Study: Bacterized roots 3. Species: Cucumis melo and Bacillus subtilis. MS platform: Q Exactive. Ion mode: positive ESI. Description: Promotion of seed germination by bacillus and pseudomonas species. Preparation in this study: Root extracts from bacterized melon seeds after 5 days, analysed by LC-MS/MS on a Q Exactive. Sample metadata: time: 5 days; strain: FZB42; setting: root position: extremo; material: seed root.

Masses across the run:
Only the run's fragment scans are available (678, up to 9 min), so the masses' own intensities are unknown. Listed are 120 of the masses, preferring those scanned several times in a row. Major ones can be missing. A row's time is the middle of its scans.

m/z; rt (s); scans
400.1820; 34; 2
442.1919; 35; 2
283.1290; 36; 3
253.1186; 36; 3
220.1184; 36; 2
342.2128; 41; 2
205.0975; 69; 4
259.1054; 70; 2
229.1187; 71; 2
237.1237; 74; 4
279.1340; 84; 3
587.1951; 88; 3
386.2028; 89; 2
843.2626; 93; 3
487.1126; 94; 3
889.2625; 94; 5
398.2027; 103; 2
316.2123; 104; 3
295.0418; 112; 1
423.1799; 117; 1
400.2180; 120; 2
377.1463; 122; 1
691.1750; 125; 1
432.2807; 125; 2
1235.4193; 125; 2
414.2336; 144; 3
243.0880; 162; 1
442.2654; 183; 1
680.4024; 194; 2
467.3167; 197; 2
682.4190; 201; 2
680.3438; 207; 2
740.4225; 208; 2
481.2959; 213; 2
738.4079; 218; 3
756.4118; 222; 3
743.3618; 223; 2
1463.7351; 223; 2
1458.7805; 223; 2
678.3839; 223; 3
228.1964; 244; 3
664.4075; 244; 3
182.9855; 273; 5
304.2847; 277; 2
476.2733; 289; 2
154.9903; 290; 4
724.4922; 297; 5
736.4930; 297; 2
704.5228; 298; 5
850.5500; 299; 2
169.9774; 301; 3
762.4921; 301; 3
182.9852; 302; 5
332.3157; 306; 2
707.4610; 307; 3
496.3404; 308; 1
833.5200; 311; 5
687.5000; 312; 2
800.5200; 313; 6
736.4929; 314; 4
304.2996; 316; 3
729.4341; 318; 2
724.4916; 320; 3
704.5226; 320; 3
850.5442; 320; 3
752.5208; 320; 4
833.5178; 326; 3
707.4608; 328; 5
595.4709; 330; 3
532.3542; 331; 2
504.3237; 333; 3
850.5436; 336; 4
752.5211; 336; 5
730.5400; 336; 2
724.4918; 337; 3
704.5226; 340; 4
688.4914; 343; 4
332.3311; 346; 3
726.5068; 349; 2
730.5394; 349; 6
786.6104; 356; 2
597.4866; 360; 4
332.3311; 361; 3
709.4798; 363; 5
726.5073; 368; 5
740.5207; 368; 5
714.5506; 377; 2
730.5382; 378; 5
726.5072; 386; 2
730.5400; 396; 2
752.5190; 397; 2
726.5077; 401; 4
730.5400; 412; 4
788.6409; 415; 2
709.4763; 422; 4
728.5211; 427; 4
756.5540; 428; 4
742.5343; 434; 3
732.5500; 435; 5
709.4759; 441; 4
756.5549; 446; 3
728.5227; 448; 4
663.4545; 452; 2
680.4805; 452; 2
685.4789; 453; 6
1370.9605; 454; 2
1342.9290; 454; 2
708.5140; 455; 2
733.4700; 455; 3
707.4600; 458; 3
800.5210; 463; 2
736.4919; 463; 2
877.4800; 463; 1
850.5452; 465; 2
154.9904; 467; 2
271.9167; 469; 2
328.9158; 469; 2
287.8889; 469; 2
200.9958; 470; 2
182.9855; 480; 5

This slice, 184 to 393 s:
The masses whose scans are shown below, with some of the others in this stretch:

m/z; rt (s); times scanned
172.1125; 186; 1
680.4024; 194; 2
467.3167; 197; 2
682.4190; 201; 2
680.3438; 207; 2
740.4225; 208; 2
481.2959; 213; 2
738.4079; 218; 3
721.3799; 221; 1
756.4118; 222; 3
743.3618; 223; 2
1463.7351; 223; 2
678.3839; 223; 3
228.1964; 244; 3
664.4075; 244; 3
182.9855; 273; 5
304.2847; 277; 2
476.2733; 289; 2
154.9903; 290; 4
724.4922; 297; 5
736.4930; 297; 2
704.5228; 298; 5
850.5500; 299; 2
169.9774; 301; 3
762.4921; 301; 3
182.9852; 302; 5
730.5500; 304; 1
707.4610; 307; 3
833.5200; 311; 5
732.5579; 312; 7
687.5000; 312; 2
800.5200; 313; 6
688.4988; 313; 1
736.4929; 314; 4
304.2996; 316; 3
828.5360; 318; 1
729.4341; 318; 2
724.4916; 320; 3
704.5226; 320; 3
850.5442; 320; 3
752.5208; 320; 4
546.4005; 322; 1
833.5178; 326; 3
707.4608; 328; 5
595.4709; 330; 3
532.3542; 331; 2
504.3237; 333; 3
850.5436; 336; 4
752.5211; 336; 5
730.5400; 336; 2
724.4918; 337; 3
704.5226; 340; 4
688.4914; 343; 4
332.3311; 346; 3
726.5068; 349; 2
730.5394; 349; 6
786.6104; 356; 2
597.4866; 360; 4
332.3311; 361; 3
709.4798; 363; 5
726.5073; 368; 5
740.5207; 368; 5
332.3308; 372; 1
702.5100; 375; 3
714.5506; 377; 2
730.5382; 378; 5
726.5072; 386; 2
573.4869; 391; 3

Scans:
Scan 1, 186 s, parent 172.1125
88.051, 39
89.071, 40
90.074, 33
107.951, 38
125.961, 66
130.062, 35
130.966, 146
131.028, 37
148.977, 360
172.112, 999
Likely inorganic or metal-containing ion.

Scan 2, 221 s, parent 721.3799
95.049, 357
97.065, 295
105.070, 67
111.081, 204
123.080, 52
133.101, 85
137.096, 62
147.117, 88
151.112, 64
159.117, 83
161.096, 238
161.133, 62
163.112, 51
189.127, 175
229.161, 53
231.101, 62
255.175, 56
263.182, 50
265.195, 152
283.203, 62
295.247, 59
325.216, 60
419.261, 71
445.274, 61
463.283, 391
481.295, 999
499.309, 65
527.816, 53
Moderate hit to Cucurbitacin B 2-O-beta-D-glucoside, CC(=O)OC(C)(C)C=CC(=O)C(C)(O)C1C(O)CC2(C)C3CC=C4C(CC(OC5OC(CO)C(O)C(O)C5O)C(=O)C4(C)C)C3(C)C(=O)CC12C; C38H56O13 as [M+H]+. The formula is firmer than the structure.
Peaks:
  499.309 = C23H47O11+
  481.295 = C30H41O5+
  463.283 = C30H39O4+
  325.216 = C22H29O2+
  265.195 = C20H25+
  231.101 = C14H15O3+
  189.127 = C13H17O+
  163.112 = C11H15O+
  161.133 = C12H17+
  161.096 = C11H13O+
  159.117 = C12H15+
  151.112 = C10H15O+
  147.117 = C11H15+
  137.096 = C9H13O+
  133.101 = C10H13+
  123.080 = C8H11O+
  111.081 = C7H11O+
  105.070 = C8H9+
  97.065 = C6H9O+
  95.049 = C6H7O+

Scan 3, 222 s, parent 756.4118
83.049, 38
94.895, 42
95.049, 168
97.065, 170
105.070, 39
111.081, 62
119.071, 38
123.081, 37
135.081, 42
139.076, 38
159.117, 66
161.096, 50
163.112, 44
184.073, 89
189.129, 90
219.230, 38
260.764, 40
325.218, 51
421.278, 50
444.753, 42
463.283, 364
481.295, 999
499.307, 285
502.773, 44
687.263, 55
Small ions: 159.117 C12H15+, 111.081 C7H11O+, 97.065 C6H9O+, 95.049 C6H7O+. Formula: undetermined. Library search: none.

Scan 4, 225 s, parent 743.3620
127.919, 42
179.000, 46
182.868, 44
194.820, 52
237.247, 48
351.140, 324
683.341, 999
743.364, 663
Elutes with scan 2, and the two masses fit one molecule, C38H56O13, as [M+H]+ there and [M+Na]+ here. [M+Na]+ of C38H56O13; a weak lead is Cucurbitacin B 2-O-beta-D-glucoside, CC(=O)OC(C)(C)C=CC(=O)C(C)(O)C1C(O)CC2(C)C3CC=C4C(CC(OC5OC(CO)C(O)C(O)C5O)C(=O)C4(C)C)C3(C)C(=O)CC12C or something close to it.
Peaks:
  743.364 = precursor
  683.341 = C36H52NaO11+
  351.140 = C25H19O2+

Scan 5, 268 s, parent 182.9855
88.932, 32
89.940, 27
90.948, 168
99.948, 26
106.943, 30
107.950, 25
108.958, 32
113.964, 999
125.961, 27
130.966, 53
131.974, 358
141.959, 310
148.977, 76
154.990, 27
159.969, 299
Likely inorganic or metal-containing ion.

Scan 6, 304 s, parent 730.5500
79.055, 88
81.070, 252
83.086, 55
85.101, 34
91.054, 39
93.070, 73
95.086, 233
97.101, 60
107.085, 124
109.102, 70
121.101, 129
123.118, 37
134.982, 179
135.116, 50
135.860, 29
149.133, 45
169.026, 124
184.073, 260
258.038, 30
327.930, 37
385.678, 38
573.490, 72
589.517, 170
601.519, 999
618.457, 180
Small ions: 135.116 C10H15+, 121.101 C9H13+, 109.102 C8H13+, 107.085 C8H11+, 97.101 C7H13+, 95.086 C7H11+, 93.070 C7H9+, 83.086 C6H11+, 81.070 C6H9+, 79.055 C6H7+. Formula: undetermined. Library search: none.

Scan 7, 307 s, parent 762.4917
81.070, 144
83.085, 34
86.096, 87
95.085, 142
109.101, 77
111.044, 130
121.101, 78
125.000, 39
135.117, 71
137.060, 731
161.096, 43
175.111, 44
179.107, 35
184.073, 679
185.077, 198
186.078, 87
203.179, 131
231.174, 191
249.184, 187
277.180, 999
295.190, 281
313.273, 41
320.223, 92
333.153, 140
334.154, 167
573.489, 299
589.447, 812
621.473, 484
Losses from the precursor: C2H8NO4P to 621.473. Small ions: 135.117 C10H15+, 121.101 C9H13+, 111.044 C6H7O2+, 109.101 C8H13+, 95.085 C7H11+, 86.096 C5H12N+, 81.070 C6H9+. Formula: undetermined. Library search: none.

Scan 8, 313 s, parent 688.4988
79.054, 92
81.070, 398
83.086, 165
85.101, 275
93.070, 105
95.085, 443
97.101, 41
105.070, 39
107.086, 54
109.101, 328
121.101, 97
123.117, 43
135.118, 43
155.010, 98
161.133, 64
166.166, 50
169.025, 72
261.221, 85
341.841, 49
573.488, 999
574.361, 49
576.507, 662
C38H72O8P+; most likely C38H71O8P as [M+H]+. No structure assigned. Likely class: Glycerophospholipids. The selected precursor is its M+1 isotope peak.

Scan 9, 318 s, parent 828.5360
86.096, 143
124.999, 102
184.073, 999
Tentative composition C44H79NO11P+.
Peaks:
  184.073 = C5H15NO4P+
  124.999 = C2H6O4P+
  86.096 = C5H12N+

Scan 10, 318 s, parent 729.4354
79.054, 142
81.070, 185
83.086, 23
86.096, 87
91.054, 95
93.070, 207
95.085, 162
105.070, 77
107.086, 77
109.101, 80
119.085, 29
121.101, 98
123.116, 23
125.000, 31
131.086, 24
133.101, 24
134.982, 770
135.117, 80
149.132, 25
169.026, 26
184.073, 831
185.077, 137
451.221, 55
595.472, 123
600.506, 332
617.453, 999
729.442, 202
Small ions: 135.117 C10H15+, 121.101 C9H13+, 109.101 C8H13+, 107.086 C8H11+, 105.070 C8H9+, 95.085 C7H11+, 93.070 C7H9+, 91.054 C7H7+, 86.096 C5H12N+, 81.070 C6H9+, 79.054 C6H7+. Formula: undetermined. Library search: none.

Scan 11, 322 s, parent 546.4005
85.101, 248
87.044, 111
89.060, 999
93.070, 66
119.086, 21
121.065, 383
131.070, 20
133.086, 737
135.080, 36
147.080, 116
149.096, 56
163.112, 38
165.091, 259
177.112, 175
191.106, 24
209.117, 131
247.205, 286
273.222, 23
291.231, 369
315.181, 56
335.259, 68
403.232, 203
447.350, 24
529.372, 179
[M+NH4]+ of C29H52O8; a weak lead is CCCCCCCCCc1ccc(OCCOCCOCCOCCOCCOCCOCCO)cc1 or something close to it.
Structure candidates for C29H52O8 [M+NH4]+, most likely first:
  22% CCCCCCCCCc1ccc(OCCOCCOCCOCCOCCOCCOCCO)cc1
  18% CCCCCCC(C)(C)c1ccc(OCCOCCOCCOCCOCCOCCOCCO)cc1
  60% other
Peaks:
  529.372 = C29H53O8+
  403.232 = C20H35O8+
  315.181 = C16H27O6+
  291.231 = C19H31O2+
  247.205 = C17H27O+
  209.117 = C12H17O3+
  165.091 = C10H13O2+
  149.096 = C10H13O+
  147.080 = C10H11O+
  121.065 = C8H9O+
  93.070 = C7H9+
  87.044 = C4H7O2+
  85.101 = C6H13+

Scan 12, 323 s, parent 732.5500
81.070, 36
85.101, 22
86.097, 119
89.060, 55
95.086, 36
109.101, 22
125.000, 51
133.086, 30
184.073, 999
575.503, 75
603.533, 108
Small ions: 89.060 C4H9O2+, 86.097 C5H12N+. Formula: undetermined. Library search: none.

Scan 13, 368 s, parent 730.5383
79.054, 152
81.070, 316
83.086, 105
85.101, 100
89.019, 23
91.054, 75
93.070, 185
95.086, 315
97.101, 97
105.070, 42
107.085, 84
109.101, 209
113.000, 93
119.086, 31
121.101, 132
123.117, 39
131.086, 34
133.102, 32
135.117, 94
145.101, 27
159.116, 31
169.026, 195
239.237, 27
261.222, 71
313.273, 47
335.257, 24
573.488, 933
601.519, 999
C40H77NO8P+; most likely C40H73O8P as [M+NH4]+. No structure assigned. Likely class: Glycerophospholipids.
Structure candidates for C40H73O8P [M+NH4]+, most likely first:
  10% CCC=CCC=CCC=CCCCCCCCCCC(=O)OC(COC(=O)CCCCCCCCCCCCCCC)COP(=O)(O)OC
  5% CCC=CCC=CCC=CCCCCCCCC(=O)OC(COC(=O)CCCCCCCCCCCCCCC)COP(=O)(O)OCCC (in silico)
  4% CCC=CCC=CCC=CCCCCCCCC(=O)OC(COC(=O)CCCCCCCCCCCCCCCCC)COP(=O)(O)OC
  81% other
Peaks:
  601.519 = C39H69O4+
  573.488 = C37H65O4+
  313.273 = C19H37O3+
  261.222 = C18H29O+
  169.026 = C4H10O5P+
  135.117 = C10H15+
  121.101 = C9H13+
  113.000 = CH6O4P+
  109.101 = C8H13+
  107.085 = C8H11+
  105.070 = C8H9+
  97.101 = C7H13+
  95.086 = C7H11+
  93.070 = C7H9+
  91.054 = C7H7+
  85.101 = C6H13+
  83.086 = C6H11+
  81.070 = C6H9+
  79.054 = C6H7+

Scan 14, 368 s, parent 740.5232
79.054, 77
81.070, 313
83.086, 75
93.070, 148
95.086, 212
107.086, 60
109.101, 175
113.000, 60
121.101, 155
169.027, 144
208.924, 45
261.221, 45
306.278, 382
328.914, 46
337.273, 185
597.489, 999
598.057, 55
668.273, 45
[M+H]+ of C41H74NO8P; a weak lead is LNAPE 18:2/N-18:2, CCCCCC=CCC=CCCCCCCCC(=O)NCCOP(=O)(O)OCC(O)COC(=O)CCCCCCCC=CCC=CCCCCC or something close to it. Likely class: Glycerophospholipids.
Peaks:
  597.489 = C39H65O4+
  337.273 = C21H37O3+
  306.278 = C20H36NO+
  261.221 = C18H29O+
  169.027 = C4H10O5P+
  121.101 = C9H13+
  113.000 = CH6O4P+
  109.101 = C8H13+
  107.086 = C8H11+
  95.086 = C7H11+
  93.070 = C7H9+
  83.086 = C6H11+
  81.070 = C6H9+
  79.054 = C6H7+

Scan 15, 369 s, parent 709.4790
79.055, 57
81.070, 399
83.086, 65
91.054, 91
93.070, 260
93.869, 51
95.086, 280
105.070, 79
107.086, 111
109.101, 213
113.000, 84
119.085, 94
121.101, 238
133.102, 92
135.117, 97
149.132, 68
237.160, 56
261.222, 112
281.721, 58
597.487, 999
[M+H]+ of C40H69O8P; a weak lead is CCC=CCC=CCC=CCCCCCCCC(=O)OC(COC(=O)CCCCCCCC=CCC=CCCCCC)COP(=O)(O)OC or something close to it. Likely class: Glycerophospholipids.
Peaks:
  597.487 = C39H65O4+
  261.222 = C18H29O+
  237.160 = C11H26O3P+
  149.132 = C11H17+
  135.117 = C10H15+
  133.102 = C10H13+
  121.101 = C9H13+
  119.085 = C9H11+
  113.000 = CH6O4P+
  109.101 = C8H13+
  107.086 = C8H11+
  105.070 = C8H9+
  95.086 = C7H11+
  93.070 = C7H9+
  91.054 = C7H7+
  83.086 = C6H11+
  81.070 = C6H9+
  79.055 = C6H7+

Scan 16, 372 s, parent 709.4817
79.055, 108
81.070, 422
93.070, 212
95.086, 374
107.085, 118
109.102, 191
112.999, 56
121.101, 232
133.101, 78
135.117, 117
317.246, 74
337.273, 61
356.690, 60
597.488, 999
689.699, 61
C40H70O8P+; most likely C40H69O8P as [M+H]+. No structure assigned.
Structure candidates for C40H69O8P [M+H]+, most likely first:
  19% CCC=CCC=CCC=CCCCCCCCC(=O)OC(COC(=O)CCCCCCCC=CCC=CCCCCC)COP(=O)(O)OC
  81% other
Peaks:
  597.488 = C39H65O4+
  337.273 = C21H37O3+
  317.246 = C21H33O2+
  135.117 = C10H15+
  133.101 = C10H13+
  121.101 = C9H13+
  112.999 = CH6O4P+
  109.102 = C8H13+
  107.085 = C8H11+
  95.086 = C7H11+
  93.070 = C7H9+
  81.070 = C6H9+
  79.055 = C6H7+

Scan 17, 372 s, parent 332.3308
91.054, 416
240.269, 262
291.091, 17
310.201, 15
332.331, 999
[M]+ of C23H42N; a weak lead is Benzyl-dimethyl-tetradecylammonium, CCCCCCCCCCCCCC[N+](C)(C)Cc1ccccc1 or something close to it.
Peaks:
  332.331 = precursor
  240.269 = C16H34N+
  91.054 = C7H7+

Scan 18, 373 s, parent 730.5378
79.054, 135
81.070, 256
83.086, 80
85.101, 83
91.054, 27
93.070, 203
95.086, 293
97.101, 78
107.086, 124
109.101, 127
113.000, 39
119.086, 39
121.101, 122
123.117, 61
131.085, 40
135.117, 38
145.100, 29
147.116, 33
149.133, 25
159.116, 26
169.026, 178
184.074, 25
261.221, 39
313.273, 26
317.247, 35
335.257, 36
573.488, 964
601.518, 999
C40H77NO8P+; most likely C40H73O8P as [M+NH4]+. No structure assigned. Likely class: Glycerophospholipids.
Structure candidates for C40H73O8P [M+NH4]+, most likely first:
  10% CCC=CCC=CCC=CCCCCCCCCCC(=O)OC(COC(=O)CCCCCCCCCCCCCCC)COP(=O)(O)OC
  5% CCC=CCC=CCC=CCCCCCCCC(=O)OC(COC(=O)CCCCCCCCCCCCCCC)COP(=O)(O)OCCC (in silico)
  4% CCC=CCC=CCC=CCCCCCCCC(=O)OC(COC(=O)CCCCCCCCCCCCCCCCC)COP(=O)(O)OC
  81% other
Peaks:
  601.518 = C39H69O4+
  573.488 = C37H65O4+
  169.026 = C4H10O5P+
  123.117 = C9H15+
  121.101 = C9H13+
  109.101 = C8H13+
  107.086 = C8H11+
  97.101 = C7H13+
  95.086 = C7H11+
  93.070 = C7H9+
  85.101 = C6H13+
  83.086 = C6H11+
  81.070 = C6H9+
  79.054 = C6H7+

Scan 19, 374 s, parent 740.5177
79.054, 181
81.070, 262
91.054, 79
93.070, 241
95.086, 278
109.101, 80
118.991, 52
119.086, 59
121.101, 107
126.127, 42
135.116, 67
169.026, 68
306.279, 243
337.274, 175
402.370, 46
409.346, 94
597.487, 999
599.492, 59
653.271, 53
Small ions: 121.101 C9H13+, 119.086 C9H11+, 109.101 C8H13+, 95.086 C7H11+, 93.070 C7H9+, 91.054 C7H7+, 81.070 C6H9+, 79.054 C6H7+. Formula: undetermined. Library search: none.

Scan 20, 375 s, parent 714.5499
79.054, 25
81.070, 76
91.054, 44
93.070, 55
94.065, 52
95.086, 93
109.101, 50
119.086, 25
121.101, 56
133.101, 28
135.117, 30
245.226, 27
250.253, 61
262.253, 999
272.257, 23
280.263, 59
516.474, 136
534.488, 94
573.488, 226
Tentatively the lipid HexCer 34:2;O3 (C40H75NO9, [M+H]+).
Peaks:
  573.488 = C37H65O4+
  534.488 = C34H64NO3+
  280.263 = C18H34NO+
  262.253 = C18H32N+
  250.253 = C17H32N+
  121.101 = C9H13+
  109.101 = C8H13+
  95.086 = C7H11+
  94.065 = C6H8N+
  93.070 = C7H9+
  91.054 = C7H7+
  81.070 = C6H9+

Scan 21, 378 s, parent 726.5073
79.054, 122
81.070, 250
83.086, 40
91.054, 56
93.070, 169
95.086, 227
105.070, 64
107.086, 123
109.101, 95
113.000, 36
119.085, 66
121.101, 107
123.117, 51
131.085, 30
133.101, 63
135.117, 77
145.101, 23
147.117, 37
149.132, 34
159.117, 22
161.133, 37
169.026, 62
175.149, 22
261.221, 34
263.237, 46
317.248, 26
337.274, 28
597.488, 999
Comes out with scan 15, and together they fit one molecule, C40H69O8P, as [M+H]+ there and [M+NH4]+ here. [M+NH4]+ of C40H69O8P; a weak lead is CCC=CCC=CCC=CCCCCCCCC(=O)OC(COC(=O)CCCCCCCC=CCC=CCCCCC)COP(=O)(O)OC or something close to it.
Peaks:
  263.237 = C18H31O+
  169.026 = C4H10O5P+
  135.117 = C10H15+
  133.101 = C10H13+
  123.117 = C9H15+
  121.101 = C9H13+
  119.085 = C9H11+
  109.101 = C8H13+
  107.086 = C8H11+
  105.070 = C8H9+
  95.086 = C7H11+
  93.070 = C7H9+
  91.054 = C7H7+
  83.086 = C6H11+
  81.070 = C6H9+
  79.054 = C6H7+

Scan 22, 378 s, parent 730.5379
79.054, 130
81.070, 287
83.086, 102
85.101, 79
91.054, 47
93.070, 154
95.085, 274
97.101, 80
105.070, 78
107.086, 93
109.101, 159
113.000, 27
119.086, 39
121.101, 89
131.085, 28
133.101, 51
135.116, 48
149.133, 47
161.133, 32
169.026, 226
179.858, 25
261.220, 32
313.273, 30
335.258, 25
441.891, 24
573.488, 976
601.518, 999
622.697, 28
C40H77NO8P+; most likely C40H73O8P as [M+NH4]+. No structure assigned.
Structure candidates for C40H73O8P [M+NH4]+, most likely first:
  10% CCC=CCC=CCC=CCCCCCCCCCC(=O)OC(COC(=O)CCCCCCCCCCCCCCC)COP(=O)(O)OC
  5% CCC=CCC=CCC=CCCCCCCCC(=O)OC(COC(=O)CCCCCCCCCCCCCCC)COP(=O)(O)OCCC (in silico)
  4% CCC=CCC=CCC=CCCCCCCCC(=O)OC(COC(=O)CCCCCCCCCCCCCCCCC)COP(=O)(O)OC
  81% other
Peaks:
  601.518 = C39H69O4+
  573.488 = C37H65O4+
  169.026 = C4H10O5P+
  149.133 = C11H17+
  135.116 = C10H15+
  133.101 = C10H13+
  121.101 = C9H13+
  109.101 = C8H13+
  107.086 = C8H11+
  105.070 = C8H9+
  97.101 = C7H13+
  95.085 = C7H11+
  93.070 = C7H9+
  91.054 = C7H7+
  85.101 = C6H13+
  83.086 = C6H11+
  81.070 = C6H9+
  79.054 = C6H7+

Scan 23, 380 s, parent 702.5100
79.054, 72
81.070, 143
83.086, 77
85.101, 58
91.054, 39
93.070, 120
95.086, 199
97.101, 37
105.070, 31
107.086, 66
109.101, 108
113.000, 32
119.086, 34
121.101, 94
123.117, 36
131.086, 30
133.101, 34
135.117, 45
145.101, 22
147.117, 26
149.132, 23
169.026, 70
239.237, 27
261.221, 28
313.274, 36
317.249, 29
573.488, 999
[M+NH4]+ of C38H69O8P; a weak lead is CCC=CCC=CCC=CCCCCCCCC(=O)OC(COC(=O)CCCCCCCCCCCCCCC)COP(=O)(O)OC or something close to it.
Peaks:
  573.488 = C37H65O4+
  169.026 = C4H10O5P+
  135.117 = C10H15+
  121.101 = C9H13+
  109.101 = C8H13+
  107.086 = C8H11+
  95.086 = C7H11+
  93.070 = C7H9+
  85.101 = C6H13+
  83.086 = C6H11+
  81.070 = C6H9+
  79.054 = C6H7+

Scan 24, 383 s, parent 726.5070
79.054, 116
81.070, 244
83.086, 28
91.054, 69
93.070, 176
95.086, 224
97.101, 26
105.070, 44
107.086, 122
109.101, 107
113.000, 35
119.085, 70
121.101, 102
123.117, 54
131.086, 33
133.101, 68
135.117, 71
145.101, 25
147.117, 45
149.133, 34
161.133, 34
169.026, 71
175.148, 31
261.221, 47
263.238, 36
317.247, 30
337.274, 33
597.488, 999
[M+NH4]+ of C40H69O8P; a weak lead is CCC=CCC=CCC=CCCCCCCCC(=O)OC(COC(=O)CCCCCCCC=CCC=CCCCCC)COP(=O)(O)OC or something close to it. Likely class: Glycerophospholipids.
Peaks:
  261.221 = C18H29O+
  169.026 = C4H10O5P+
  147.117 = C11H15+
  135.117 = C10H15+
  133.101 = C10H13+
  123.117 = C9H15+
  121.101 = C9H13+
  119.085 = C9H11+
  109.101 = C8H13+
  107.086 = C8H11+
  105.070 = C8H9+
  95.086 = C7H11+
  93.070 = C7H9+
  91.054 = C7H7+
  81.070 = C6H9+
  79.054 = C6H7+

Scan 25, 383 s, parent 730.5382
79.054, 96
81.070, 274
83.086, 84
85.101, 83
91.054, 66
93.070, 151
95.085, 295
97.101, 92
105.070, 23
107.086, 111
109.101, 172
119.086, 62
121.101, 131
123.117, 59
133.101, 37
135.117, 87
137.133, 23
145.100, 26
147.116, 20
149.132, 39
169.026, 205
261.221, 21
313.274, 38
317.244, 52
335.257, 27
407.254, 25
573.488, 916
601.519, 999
C40H77NO8P+; most likely C40H73O8P as [M+NH4]+. No structure assigned. Likely class: Glycerophospholipids.
Structure candidates for C40H73O8P [M+NH4]+, most likely first:
  10% CCC=CCC=CCC=CCCCCCCCCCC(=O)OC(COC(=O)CCCCCCCCCCCCCCC)COP(=O)(O)OC
  5% CCC=CCC=CCC=CCCCCCCCC(=O)OC(COC(=O)CCCCCCCCCCCCCCC)COP(=O)(O)OCCC (in silico)
  4% CCC=CCC=CCC=CCCCCCCCC(=O)OC(COC(=O)CCCCCCCCCCCCCCCCC)COP(=O)(O)OC
  81% other
Peaks:
  601.519 = C39H69O4+
  573.488 = C37H65O4+
  169.026 = C4H10O5P+
  135.117 = C10H15+
  123.117 = C9H15+
  121.101 = C9H13+
  119.086 = C9H11+
  109.101 = C8H13+
  107.086 = C8H11+
  97.101 = C7H13+
  95.085 = C7H11+
  93.070 = C7H9+
  91.054 = C7H7+
  85.101 = C6H13+
  83.086 = C6H11+
  81.070 = C6H9+
  79.054 = C6H7+

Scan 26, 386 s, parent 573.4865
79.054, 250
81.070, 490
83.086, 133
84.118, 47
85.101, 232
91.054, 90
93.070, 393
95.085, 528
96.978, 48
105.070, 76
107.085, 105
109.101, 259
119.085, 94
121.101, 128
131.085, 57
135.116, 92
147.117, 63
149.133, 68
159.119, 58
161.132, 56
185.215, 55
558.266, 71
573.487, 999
Small ions: 161.132 C12H17+, 149.133 C11H17+, 147.117 C11H15+, 135.116 C10H15+, 131.085 C10H11+, 121.101 C9H13+, 119.085 C9H11+, 109.101 C8H13+, 107.085 C8H11+, 105.070 C8H9+, 95.085 C7H11+, 93.070 C7H9+, 91.054 C7H7+, 85.101 C6H13+, 83.086 C6H11+, 81.070 C6H9+, 79.054 C6H7+. Often a marker: 91.054 (benzyl or tropylium); isomers are possible. Formula candidates: C37H65O4+, score 0.48; C32H65N2O6+, score 0.10. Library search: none.

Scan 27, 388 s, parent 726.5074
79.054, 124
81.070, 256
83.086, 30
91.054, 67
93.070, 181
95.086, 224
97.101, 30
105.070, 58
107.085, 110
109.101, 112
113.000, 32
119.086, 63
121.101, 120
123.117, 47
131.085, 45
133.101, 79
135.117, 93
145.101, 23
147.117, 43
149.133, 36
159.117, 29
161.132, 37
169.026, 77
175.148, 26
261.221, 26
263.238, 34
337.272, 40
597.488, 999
[M+NH4]+ of C40H69O8P; a weak lead is CCC=CCC=CCC=CCCCCCCCC(=O)OC(COC(=O)CCCCCCCC=CCC=CCCCCC)COP(=O)(O)OC or something close to it. Likely class: Glycerophospholipids.
Peaks:
  169.026 = C4H10O5P+
  147.117 = C11H15+
  135.117 = C10H15+
  133.101 = C10H13+
  131.085 = C10H11+
  123.117 = C9H15+
  121.101 = C9H13+
  119.086 = C9H11+
  109.101 = C8H13+
  107.085 = C8H11+
  105.070 = C8H9+
  95.086 = C7H11+
  93.070 = C7H9+
  91.054 = C7H7+
  81.070 = C6H9+
  79.054 = C6H7+

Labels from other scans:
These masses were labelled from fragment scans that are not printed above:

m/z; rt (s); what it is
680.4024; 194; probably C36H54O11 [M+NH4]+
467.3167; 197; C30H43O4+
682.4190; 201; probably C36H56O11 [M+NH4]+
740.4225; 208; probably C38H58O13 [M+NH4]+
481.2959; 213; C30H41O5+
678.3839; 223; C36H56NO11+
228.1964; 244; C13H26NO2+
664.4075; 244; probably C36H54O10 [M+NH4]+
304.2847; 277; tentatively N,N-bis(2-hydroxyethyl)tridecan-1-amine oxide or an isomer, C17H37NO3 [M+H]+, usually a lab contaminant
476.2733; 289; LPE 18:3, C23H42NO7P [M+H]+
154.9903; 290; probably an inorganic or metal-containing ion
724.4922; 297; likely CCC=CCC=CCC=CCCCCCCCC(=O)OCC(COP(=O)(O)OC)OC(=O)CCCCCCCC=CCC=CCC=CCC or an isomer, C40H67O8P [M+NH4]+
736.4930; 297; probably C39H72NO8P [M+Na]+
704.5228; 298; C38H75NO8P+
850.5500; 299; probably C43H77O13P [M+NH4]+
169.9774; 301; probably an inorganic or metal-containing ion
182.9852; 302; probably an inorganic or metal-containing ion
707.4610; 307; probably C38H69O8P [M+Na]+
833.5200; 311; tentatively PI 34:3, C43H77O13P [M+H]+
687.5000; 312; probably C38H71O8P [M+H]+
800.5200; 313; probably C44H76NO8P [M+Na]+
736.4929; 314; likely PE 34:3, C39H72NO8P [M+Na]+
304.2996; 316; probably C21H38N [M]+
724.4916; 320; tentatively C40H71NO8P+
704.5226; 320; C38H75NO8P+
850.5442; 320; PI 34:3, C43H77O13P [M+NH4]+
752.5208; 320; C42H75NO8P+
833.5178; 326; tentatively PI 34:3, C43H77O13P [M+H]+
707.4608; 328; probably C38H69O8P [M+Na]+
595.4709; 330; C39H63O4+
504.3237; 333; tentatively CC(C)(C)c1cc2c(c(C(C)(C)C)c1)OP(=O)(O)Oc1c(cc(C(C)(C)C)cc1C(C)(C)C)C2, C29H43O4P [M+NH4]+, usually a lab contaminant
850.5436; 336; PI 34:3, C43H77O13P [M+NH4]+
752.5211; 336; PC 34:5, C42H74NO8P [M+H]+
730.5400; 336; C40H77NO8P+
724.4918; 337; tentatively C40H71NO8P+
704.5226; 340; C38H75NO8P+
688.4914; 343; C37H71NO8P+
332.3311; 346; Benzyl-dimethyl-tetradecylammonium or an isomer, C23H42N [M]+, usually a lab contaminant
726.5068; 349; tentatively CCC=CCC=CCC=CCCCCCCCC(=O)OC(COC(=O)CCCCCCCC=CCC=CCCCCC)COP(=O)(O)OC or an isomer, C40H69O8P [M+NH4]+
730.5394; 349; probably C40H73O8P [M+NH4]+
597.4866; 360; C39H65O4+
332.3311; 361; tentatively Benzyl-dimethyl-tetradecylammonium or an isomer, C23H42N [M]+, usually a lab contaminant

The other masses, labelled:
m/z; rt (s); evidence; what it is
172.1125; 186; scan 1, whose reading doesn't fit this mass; not assigned
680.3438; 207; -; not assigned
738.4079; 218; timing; probably [M+NH4]+ of the molecule that gives 721.3799 (tentatively Cucurbitacin B 2-O-beta-D-glucoside or an isomer)
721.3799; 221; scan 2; tentatively Cucurbitacin B 2-O-beta-D-glucoside or an isomer, C38H56O13 [M+H]+
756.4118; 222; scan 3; not assigned
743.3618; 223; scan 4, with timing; probably [M+Na]+ of the molecule that gives 721.3799 (tentatively Cucurbitacin B 2-O-beta-D-glucoside or an isomer)
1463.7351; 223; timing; probably [2M+Na]+ of the molecule that gives 721.3799 (tentatively Cucurbitacin B 2-O-beta-D-glucoside or an isomer)
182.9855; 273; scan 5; probably an inorganic or metal-containing ion
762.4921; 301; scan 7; not assigned
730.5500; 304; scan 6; not assigned
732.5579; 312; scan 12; not assigned
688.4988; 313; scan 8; perhaps an isotope peak of C38H72O8P+
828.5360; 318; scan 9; tentatively C44H79NO11P+
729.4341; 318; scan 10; not assigned
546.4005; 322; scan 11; tentatively CCCCCCCCCc1ccc(OCCOCCOCCOCCOCCOCCOCCO)cc1 or an isomer, C29H52O8 [M+NH4]+, usually a lab contaminant
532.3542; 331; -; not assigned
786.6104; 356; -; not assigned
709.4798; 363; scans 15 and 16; tentatively CCC=CCC=CCC=CCCCCCCCC(=O)OC(COC(=O)CCCCCCCC=CCC=CCCCCC)COP(=O)(O)OC or an isomer, C40H69O8P [M+H]+
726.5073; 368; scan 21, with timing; probably [M+NH4]+ of the molecule that gives 709.4798 (C40H69O8P)
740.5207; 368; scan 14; tentatively LNAPE 18:2/N-18:2 or an isomer, C41H74NO8P [M+H]+
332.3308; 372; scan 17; tentatively Benzyl-dimethyl-tetradecylammonium or an isomer, C23H42N [M]+, usually a lab contaminant
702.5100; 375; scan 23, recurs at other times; tentatively CCC=CCC=CCC=CCCCCCCCC(=O)OC(COC(=O)CCCCCCCCCCCCCCC)COP(=O)(O)OC or an isomer, C38H69O8P [M+NH4]+ (perhaps background, or a peak's tail)
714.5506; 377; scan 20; tentatively HexCer 34:2;O3, C40H75NO9 [M+H]+
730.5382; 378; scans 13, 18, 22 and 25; probably C40H73O8P [M+NH4]+
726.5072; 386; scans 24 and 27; tentatively CCC=CCC=CCC=CCCCCCCCC(=O)OC(COC(=O)CCCCCCCC=CCC=CCCCCC)COP(=O)(O)OC or an isomer, C40H69O8P [M+NH4]+
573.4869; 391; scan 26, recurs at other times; not assigned (perhaps background, or a peak's tail)

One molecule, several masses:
- At 221 s, 4 masses probably come from one molecule, tentatively Cucurbitacin B 2-O-beta-D-glucoside or an isomer (C38H56O13): 721.3799 [M+H]+, 743.3618 [M+Na]+, 738.4079 [M+NH4]+ and 1463.7351 [2M+Na]+.
- At 363 s, 2 masses probably come from one molecule, tentatively CCC=CCC=CCC=CCCCCCCCC(=O)OC(COC(=O)CCCCCCCC=CCC=CCCCCC)COP(=O)(O)OC or an isomer (C40H69O8P): 709.4798 [M+H]+ and 726.5073 [M+NH4]+.